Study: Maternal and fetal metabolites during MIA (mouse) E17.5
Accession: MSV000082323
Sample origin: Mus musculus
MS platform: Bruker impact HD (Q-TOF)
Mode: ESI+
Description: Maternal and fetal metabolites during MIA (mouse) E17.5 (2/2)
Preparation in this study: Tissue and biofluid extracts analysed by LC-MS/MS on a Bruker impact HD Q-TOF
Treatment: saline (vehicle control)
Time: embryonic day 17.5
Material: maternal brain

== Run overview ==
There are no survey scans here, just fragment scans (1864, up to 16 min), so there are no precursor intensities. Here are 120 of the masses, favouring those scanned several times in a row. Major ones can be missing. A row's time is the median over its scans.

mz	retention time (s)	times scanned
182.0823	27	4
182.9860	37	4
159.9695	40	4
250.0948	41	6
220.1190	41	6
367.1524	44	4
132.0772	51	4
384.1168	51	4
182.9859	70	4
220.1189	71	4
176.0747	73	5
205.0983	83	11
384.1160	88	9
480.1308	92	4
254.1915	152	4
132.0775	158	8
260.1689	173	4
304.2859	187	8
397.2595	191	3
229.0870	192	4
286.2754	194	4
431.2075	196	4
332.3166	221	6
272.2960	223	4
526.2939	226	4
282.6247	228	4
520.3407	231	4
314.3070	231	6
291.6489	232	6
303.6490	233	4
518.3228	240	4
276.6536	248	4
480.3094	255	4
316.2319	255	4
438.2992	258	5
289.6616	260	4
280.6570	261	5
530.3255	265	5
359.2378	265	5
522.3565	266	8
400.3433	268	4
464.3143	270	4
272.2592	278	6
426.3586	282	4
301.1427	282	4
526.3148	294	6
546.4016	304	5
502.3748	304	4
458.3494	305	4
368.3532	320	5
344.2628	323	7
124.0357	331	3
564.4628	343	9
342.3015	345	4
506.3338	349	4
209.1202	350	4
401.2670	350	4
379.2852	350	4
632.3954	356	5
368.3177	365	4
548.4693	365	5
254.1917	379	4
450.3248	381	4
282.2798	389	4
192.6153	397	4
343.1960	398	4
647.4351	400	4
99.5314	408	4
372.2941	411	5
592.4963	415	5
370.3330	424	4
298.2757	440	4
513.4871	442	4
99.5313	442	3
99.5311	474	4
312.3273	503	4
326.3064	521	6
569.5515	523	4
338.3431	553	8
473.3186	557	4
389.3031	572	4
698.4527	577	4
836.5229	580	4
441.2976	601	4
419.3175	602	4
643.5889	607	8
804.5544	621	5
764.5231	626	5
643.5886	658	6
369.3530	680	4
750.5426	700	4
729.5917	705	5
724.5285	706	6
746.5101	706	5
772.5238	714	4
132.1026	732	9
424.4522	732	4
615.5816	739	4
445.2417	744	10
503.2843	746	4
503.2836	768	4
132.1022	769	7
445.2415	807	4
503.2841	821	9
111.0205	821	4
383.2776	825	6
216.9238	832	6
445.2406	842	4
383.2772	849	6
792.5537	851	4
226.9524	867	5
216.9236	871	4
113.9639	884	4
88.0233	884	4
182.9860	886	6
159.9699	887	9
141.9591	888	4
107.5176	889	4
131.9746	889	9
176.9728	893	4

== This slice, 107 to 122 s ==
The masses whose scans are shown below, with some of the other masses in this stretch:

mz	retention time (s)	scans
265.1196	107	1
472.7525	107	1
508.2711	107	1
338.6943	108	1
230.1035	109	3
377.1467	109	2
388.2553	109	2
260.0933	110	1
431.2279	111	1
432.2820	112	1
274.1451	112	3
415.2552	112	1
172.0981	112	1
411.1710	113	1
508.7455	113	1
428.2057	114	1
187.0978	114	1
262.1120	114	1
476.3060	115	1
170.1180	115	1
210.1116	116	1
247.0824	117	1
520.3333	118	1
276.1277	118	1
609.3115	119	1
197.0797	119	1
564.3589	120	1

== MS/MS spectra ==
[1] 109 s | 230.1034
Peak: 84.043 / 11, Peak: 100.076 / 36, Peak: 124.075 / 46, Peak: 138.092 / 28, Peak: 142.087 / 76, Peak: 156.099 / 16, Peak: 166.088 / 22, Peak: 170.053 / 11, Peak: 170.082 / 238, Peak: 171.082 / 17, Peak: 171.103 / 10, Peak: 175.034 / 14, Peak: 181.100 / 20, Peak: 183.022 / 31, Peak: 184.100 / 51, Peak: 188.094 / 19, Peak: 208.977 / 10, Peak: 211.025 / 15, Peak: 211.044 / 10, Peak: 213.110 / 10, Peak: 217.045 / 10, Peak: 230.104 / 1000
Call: Losses from the precursor: C2H4O2 to 170.082. Best ion formula, uncertain: C10H16NO5+. Likely class: Carboxylic acids and derivatives.

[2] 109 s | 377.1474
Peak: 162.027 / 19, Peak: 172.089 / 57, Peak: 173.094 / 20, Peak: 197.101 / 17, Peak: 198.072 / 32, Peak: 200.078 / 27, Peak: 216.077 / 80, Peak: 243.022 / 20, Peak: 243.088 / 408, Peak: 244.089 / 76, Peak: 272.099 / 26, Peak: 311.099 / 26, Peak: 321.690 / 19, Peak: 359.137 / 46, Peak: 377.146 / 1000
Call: [M+H]+ of C17H20N4O6: Riboflavin, Cc1cc2nc3c(=O)[nH]c(=O)nc-3n(CC(O)C(O)C(O)CO)c2cc1C, or an isomer much like it. Likely class: Pteridines and derivatives.
Candidates for C17H20N4O6 [M+H]+, with the chance of each: Riboflavin, Cc1cc2nc3c(=O)[nH]c(=O)nc-3n(CC(O)C(O)C(O)CO)c2cc1C (0.45); something else (0.55)

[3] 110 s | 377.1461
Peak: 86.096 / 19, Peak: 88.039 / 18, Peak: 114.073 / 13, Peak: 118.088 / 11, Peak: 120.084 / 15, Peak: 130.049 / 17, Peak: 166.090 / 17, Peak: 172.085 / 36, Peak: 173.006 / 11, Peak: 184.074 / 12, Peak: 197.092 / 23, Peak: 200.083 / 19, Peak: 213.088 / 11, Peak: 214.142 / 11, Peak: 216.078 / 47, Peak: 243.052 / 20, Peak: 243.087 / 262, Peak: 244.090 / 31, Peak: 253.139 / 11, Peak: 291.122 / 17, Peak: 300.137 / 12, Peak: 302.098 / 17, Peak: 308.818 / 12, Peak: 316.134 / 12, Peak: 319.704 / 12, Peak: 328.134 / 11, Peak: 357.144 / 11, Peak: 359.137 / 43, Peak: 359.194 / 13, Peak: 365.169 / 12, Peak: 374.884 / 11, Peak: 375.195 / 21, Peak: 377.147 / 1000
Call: [M+H]+ of C17H20N4O6; best candidate, uncertain: Riboflavin, Cc1cc2nc3c(=O)[nH]c(=O)nc-3n(CC(O)C(O)C(O)CO)c2cc1C.
Candidates for C17H20N4O6 [M+H]+, with the chance of each: Riboflavin, Cc1cc2nc3c(=O)[nH]c(=O)nc-3n(CC(O)C(O)C(O)CO)c2cc1C (0.56); Cc1ccc2c(nc3c(=O)[nH]c(=O)nc-3n2CC(O)C(O)C(O)CO)c1C (0.06); something else (0.38)

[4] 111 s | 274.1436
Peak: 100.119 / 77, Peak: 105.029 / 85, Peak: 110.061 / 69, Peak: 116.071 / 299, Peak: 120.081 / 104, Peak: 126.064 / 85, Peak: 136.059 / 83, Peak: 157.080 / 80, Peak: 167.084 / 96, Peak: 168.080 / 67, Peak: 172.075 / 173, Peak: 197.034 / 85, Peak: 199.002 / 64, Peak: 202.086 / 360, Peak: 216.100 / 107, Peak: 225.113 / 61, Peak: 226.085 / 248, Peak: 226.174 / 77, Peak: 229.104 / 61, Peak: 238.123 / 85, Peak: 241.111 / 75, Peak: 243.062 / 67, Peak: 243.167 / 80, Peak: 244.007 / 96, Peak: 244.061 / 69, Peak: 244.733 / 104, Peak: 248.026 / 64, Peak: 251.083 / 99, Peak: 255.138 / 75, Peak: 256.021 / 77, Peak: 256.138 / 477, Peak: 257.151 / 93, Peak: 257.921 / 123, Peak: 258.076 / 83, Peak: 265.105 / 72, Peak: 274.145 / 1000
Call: The ion is C16H20NO3+. A better scan would help confirm this.

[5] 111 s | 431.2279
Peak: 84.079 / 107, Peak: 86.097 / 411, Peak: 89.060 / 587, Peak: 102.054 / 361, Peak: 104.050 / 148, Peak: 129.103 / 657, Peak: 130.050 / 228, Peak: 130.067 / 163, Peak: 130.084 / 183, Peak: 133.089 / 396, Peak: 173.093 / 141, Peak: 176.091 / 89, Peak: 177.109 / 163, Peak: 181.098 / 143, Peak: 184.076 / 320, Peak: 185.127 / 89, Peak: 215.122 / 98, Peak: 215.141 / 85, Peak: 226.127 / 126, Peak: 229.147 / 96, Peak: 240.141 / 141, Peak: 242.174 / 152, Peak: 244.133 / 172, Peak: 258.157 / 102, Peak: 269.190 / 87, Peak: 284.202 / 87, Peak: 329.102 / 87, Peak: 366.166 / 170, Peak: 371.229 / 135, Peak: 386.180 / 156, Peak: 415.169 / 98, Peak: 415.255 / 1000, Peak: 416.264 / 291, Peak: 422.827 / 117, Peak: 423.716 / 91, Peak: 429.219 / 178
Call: Small ions: 130.050 C5H8NO3+, 129.103 C6H13N2O+, 104.050 C7H6N+, 89.060 C4H9O2+, 86.097 C5H12N+. Often a marker: 89.060 (polyethylene glycol unit); isomers are possible.

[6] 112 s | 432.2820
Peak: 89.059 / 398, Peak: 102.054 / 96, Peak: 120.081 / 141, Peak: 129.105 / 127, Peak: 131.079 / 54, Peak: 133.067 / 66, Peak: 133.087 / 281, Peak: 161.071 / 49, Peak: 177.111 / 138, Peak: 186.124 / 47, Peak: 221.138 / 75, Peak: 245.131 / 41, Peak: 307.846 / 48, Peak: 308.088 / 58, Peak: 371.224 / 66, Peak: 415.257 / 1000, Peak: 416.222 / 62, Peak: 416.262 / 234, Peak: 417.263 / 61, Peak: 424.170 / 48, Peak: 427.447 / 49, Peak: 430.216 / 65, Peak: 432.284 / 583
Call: Small ions: 120.081 C8H10N+, 102.054 C4H8NO2+, 89.059 C4H9O2+. Often a marker: 89.059 (polyethylene glycol unit); isomers are possible.

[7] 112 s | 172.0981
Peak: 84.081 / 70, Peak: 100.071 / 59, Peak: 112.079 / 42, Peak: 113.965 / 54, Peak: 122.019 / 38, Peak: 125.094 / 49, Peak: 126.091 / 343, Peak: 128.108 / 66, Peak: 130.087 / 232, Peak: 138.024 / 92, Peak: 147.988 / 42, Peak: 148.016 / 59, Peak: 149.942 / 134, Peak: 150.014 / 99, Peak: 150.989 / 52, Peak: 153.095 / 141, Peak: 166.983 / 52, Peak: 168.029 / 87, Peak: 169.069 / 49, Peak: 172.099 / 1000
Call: Losses from the precursor: C2H2O to 130.087, CO2 to 128.108. Small ions: 130.087 C6H12NO2+, 128.108 C7H14NO+, 84.081 C5H10N+. Often a marker: 84.081 (lysine or pipecolate immonium); isomers are possible.

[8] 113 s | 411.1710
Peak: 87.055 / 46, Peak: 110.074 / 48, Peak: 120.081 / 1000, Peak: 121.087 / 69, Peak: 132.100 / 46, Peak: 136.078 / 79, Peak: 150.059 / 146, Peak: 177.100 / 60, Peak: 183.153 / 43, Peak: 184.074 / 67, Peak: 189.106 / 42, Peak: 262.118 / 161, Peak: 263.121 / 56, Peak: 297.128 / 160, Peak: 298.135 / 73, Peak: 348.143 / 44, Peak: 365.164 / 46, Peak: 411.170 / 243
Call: Best ion formula, uncertain: C18H27N4O5S+.
Candidates for C18H26N4O5S [M+H]+, with the chance of each: CSCCC(NC(=O)C(Cc1ccccc1)NC(=O)CNC(=O)CN)C(=O)O (0.21); Asn-Phe-Met, CSCCC(NC(=O)C(Cc1ccccc1)NC(=O)C(N)CC(N)=O)C(=O)O (0.11); Phe-Asn-Met, CSCCC(NC(=O)C(CC(N)=O)NC(=O)C(N)Cc1ccccc1)C(=O)O (0.07); Phe-Met-Asn, CSCCC(NC(=O)C(N)Cc1ccccc1)C(=O)NC(CC(N)=O)C(=O)O (0.04); something else (0.57)

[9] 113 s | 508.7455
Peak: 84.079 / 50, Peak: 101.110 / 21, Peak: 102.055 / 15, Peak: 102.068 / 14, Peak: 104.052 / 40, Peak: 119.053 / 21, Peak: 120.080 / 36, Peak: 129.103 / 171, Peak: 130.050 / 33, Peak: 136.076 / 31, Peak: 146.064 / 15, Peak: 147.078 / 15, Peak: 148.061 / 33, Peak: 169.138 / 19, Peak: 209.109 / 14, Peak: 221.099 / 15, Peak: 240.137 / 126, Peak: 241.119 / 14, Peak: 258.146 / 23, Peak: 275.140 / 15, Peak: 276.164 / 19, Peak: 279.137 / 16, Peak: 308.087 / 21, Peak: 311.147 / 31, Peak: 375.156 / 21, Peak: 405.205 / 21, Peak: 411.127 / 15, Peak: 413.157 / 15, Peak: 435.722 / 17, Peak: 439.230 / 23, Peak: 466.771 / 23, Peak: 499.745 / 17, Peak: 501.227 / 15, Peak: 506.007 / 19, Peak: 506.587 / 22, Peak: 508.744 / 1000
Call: Small ions: 136.076 C8H10NO+, 130.050 C5H8NO3+, 129.103 C6H13N2O+, 102.055 C4H8NO2+. Often a marker: 136.076 (tyrosine immonium); isomers are possible.

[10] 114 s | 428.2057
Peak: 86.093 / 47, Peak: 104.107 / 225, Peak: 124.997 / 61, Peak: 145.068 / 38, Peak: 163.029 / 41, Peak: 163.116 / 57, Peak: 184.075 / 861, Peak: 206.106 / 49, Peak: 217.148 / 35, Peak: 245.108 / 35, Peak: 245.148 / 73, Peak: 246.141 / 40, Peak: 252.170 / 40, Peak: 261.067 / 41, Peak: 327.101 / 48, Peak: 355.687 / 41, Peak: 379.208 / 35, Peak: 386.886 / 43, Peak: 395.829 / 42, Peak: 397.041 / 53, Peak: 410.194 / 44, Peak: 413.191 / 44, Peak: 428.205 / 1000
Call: Best ion formula, uncertain: C17H35NO9P+.

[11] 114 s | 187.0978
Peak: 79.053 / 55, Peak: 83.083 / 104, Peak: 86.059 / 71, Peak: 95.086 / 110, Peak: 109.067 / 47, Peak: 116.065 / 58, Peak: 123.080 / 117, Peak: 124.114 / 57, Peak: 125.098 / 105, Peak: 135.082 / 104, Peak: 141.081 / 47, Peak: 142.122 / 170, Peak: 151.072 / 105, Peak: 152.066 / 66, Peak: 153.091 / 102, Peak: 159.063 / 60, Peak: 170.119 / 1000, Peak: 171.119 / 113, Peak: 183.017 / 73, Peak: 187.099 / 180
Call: Losses from the precursor: CH2O2 + H2O to 123.080. The ion is C9H15O4+. Possibly formed in the source. Some main peaks are unassigned, so the spectrum may be mixed.

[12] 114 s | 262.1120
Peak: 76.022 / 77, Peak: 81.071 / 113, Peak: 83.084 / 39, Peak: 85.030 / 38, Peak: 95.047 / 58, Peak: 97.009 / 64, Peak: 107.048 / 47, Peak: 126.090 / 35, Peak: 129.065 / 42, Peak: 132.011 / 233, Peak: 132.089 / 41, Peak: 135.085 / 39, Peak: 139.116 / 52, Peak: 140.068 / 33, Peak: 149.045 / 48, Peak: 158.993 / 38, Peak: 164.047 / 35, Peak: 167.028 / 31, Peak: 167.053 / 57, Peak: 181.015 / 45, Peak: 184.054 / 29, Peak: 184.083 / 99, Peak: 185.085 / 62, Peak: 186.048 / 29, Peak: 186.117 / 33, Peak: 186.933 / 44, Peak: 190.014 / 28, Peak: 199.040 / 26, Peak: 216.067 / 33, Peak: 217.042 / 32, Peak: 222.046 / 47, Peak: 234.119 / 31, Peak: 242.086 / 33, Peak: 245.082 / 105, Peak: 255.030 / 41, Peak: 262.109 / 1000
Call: Small ions: 81.071 C6H9+.

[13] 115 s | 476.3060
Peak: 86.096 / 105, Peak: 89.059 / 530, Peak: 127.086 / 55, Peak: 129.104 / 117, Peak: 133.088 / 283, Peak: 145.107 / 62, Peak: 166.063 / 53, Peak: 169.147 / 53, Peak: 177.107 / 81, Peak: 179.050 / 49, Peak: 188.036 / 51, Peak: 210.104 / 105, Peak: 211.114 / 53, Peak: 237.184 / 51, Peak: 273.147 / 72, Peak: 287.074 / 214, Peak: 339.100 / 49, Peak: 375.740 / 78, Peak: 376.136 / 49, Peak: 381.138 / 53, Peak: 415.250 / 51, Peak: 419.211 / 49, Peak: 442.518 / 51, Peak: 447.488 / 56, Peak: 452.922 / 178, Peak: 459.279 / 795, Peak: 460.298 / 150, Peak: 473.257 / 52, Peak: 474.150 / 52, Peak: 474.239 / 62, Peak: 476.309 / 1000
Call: Losses from the precursor: NH3 to 459.279. Small ions: 86.096 C5H12N+.

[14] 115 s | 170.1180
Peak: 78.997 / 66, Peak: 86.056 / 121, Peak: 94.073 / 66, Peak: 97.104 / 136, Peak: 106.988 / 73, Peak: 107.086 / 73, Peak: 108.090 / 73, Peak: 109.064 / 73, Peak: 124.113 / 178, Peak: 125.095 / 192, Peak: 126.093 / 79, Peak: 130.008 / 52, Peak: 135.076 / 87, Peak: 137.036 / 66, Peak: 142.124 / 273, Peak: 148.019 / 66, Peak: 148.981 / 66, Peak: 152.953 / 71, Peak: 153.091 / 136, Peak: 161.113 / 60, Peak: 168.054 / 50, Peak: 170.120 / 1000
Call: Losses from the precursor: NH3 to 153.091, CO to 142.124, CH2O2 to 124.113. Small ions: 142.124 C8H16NO+, 124.113 C8H14N+, 107.086 C8H11+.

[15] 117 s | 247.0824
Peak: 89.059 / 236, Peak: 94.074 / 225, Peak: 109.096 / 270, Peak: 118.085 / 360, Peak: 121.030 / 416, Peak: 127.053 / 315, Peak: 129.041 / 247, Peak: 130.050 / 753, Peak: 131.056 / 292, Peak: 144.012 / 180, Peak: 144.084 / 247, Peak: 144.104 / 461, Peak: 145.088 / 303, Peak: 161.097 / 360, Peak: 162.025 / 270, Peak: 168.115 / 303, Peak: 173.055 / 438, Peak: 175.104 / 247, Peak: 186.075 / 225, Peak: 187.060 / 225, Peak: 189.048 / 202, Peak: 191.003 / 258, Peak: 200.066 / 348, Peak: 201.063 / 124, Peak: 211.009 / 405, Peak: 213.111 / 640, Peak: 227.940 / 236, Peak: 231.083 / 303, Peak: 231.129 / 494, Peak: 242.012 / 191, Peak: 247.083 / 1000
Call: Losses from the precursor: C2H4O2 to 187.060. Small ions: 130.050 C5H8NO3+, 89.059 C4H9O2+. Often a marker: 89.059 (polyethylene glycol unit); isomers are possible.

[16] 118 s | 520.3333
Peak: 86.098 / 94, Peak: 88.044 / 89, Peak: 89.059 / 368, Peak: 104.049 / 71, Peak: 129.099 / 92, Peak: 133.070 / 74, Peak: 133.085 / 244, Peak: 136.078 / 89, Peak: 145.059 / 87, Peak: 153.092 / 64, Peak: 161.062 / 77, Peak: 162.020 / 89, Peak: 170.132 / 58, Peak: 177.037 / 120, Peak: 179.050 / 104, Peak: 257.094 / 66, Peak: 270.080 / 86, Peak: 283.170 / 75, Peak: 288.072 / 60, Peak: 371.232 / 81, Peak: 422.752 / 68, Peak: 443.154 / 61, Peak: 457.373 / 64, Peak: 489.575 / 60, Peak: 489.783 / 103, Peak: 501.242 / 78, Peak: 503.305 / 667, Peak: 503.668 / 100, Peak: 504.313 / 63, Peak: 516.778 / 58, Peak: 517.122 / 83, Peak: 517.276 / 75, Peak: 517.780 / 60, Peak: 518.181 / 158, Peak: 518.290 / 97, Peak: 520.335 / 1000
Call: Losses from the precursor: NH3 to 503.305. Small ions: 104.049 C7H6N+.

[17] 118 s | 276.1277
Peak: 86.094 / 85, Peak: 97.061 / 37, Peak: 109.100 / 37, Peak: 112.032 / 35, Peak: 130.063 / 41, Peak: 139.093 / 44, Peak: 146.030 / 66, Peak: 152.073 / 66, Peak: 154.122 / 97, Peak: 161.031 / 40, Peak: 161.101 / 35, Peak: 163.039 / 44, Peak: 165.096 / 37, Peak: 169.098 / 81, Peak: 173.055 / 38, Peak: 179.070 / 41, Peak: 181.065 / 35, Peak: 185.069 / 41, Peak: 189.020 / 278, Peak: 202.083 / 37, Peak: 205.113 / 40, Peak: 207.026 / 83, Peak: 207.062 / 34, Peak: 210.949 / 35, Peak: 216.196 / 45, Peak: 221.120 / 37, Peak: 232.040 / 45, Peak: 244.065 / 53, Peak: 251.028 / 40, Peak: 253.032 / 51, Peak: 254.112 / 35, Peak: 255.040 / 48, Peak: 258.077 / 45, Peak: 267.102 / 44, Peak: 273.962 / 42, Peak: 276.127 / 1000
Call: Small ions: 173.055 C6H9N2O4+.

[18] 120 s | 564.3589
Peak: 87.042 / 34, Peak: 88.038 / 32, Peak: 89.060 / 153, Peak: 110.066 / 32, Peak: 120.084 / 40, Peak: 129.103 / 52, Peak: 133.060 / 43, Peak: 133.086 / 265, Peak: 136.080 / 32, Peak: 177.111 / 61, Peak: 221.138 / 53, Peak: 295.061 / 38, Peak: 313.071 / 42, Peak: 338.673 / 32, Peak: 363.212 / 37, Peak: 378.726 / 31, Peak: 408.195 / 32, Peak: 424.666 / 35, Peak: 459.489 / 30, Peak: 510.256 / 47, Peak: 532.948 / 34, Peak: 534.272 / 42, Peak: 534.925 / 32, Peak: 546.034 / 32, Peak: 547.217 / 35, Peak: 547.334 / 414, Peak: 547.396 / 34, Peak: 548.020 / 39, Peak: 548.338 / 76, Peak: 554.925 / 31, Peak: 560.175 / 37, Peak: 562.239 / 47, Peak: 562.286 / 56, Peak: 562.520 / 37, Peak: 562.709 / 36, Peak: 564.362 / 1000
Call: Likely dodecaethylene glycol, OCCOCCOCCOCCOCCOCCOCCOCCOCCOCCOCCOCCO (C24H50O13, [M+NH4]+).
Candidates for C24H50O13 [M+NH4]+, with the chance of each: dodecaethylene glycol, OCCOCCOCCOCCOCCOCCOCCOCCOCCOCCOCCOCCO (0.85); something else (0.15)

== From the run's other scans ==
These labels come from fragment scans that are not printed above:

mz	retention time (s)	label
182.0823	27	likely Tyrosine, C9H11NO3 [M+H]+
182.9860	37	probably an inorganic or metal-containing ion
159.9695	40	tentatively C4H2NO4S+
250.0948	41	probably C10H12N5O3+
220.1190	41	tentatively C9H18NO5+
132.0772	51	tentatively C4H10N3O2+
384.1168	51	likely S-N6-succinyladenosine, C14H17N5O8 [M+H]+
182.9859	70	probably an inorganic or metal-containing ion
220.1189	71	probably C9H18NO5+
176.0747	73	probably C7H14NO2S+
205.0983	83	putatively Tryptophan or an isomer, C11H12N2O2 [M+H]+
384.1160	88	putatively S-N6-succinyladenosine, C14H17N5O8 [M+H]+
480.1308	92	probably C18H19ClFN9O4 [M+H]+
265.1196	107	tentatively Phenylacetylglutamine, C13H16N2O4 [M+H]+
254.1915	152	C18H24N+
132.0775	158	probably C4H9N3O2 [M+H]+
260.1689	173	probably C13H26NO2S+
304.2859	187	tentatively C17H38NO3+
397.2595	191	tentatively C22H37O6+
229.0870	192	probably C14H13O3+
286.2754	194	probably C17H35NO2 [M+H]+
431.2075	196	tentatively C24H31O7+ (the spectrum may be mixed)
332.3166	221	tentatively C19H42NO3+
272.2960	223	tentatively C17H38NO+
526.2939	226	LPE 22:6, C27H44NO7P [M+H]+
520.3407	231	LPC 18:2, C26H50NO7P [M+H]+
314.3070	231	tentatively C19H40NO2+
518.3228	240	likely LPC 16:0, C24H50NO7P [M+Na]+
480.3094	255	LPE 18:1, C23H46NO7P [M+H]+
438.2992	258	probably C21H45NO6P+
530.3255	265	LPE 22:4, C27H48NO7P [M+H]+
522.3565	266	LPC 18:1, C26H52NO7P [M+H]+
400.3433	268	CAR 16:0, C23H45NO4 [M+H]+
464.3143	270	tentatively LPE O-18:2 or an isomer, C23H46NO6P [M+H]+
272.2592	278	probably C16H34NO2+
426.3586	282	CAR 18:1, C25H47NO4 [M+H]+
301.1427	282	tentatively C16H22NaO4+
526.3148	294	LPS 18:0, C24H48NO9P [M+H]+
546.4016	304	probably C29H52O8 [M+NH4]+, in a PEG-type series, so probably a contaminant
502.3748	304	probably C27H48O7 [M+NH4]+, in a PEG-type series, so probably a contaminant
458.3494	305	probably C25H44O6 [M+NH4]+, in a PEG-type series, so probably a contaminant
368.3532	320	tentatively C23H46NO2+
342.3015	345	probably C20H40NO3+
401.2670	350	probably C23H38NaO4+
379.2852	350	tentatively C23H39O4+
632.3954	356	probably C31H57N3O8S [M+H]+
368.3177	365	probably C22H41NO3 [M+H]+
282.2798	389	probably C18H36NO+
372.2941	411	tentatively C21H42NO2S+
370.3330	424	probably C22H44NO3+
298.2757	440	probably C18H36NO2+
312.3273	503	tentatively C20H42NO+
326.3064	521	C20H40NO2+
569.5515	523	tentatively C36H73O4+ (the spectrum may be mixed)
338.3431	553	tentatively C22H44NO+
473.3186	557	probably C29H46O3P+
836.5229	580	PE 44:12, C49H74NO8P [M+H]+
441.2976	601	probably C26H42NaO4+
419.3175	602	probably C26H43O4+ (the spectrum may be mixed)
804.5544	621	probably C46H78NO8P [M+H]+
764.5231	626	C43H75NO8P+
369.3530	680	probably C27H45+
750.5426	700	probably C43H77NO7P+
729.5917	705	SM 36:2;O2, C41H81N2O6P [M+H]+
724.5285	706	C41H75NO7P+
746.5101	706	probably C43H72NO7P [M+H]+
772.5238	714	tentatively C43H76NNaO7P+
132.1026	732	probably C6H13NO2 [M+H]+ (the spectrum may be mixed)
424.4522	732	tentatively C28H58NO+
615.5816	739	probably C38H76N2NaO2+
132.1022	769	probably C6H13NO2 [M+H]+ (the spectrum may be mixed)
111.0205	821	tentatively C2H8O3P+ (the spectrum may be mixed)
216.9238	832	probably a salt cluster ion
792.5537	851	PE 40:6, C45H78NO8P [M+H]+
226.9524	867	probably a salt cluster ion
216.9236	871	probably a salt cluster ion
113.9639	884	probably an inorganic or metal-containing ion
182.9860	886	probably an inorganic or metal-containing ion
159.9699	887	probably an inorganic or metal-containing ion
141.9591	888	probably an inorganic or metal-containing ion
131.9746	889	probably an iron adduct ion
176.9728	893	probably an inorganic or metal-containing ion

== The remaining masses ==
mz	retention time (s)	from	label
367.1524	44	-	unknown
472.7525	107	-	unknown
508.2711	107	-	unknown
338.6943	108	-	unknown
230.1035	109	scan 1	tentatively C10H16NO5+
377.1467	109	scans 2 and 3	Riboflavin or an isomer, C17H20N4O6 [M+H]+
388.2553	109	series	probably a PEG-type polymer or detergent, in a series 44.026 Da apart in neutral mass
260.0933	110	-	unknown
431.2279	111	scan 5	unknown
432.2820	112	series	probably a PEG-type polymer or detergent, in a series 44.026 Da apart in neutral mass
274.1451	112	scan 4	probably C16H20NO3+
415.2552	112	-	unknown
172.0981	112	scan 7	unknown
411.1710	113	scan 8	tentatively C18H27N4O5S+
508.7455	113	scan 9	unknown
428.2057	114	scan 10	tentatively C17H35NO9P+
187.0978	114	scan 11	probably C9H15O4+ (the spectrum may be mixed)
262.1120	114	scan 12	unknown
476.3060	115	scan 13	unknown
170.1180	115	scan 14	unknown
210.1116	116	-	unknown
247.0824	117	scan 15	unknown
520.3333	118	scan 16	unknown
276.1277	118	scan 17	unknown
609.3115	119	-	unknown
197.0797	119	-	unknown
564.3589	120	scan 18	likely dodecaethylene glycol, C24H50O13 [M+NH4]+, usually a lab contaminant
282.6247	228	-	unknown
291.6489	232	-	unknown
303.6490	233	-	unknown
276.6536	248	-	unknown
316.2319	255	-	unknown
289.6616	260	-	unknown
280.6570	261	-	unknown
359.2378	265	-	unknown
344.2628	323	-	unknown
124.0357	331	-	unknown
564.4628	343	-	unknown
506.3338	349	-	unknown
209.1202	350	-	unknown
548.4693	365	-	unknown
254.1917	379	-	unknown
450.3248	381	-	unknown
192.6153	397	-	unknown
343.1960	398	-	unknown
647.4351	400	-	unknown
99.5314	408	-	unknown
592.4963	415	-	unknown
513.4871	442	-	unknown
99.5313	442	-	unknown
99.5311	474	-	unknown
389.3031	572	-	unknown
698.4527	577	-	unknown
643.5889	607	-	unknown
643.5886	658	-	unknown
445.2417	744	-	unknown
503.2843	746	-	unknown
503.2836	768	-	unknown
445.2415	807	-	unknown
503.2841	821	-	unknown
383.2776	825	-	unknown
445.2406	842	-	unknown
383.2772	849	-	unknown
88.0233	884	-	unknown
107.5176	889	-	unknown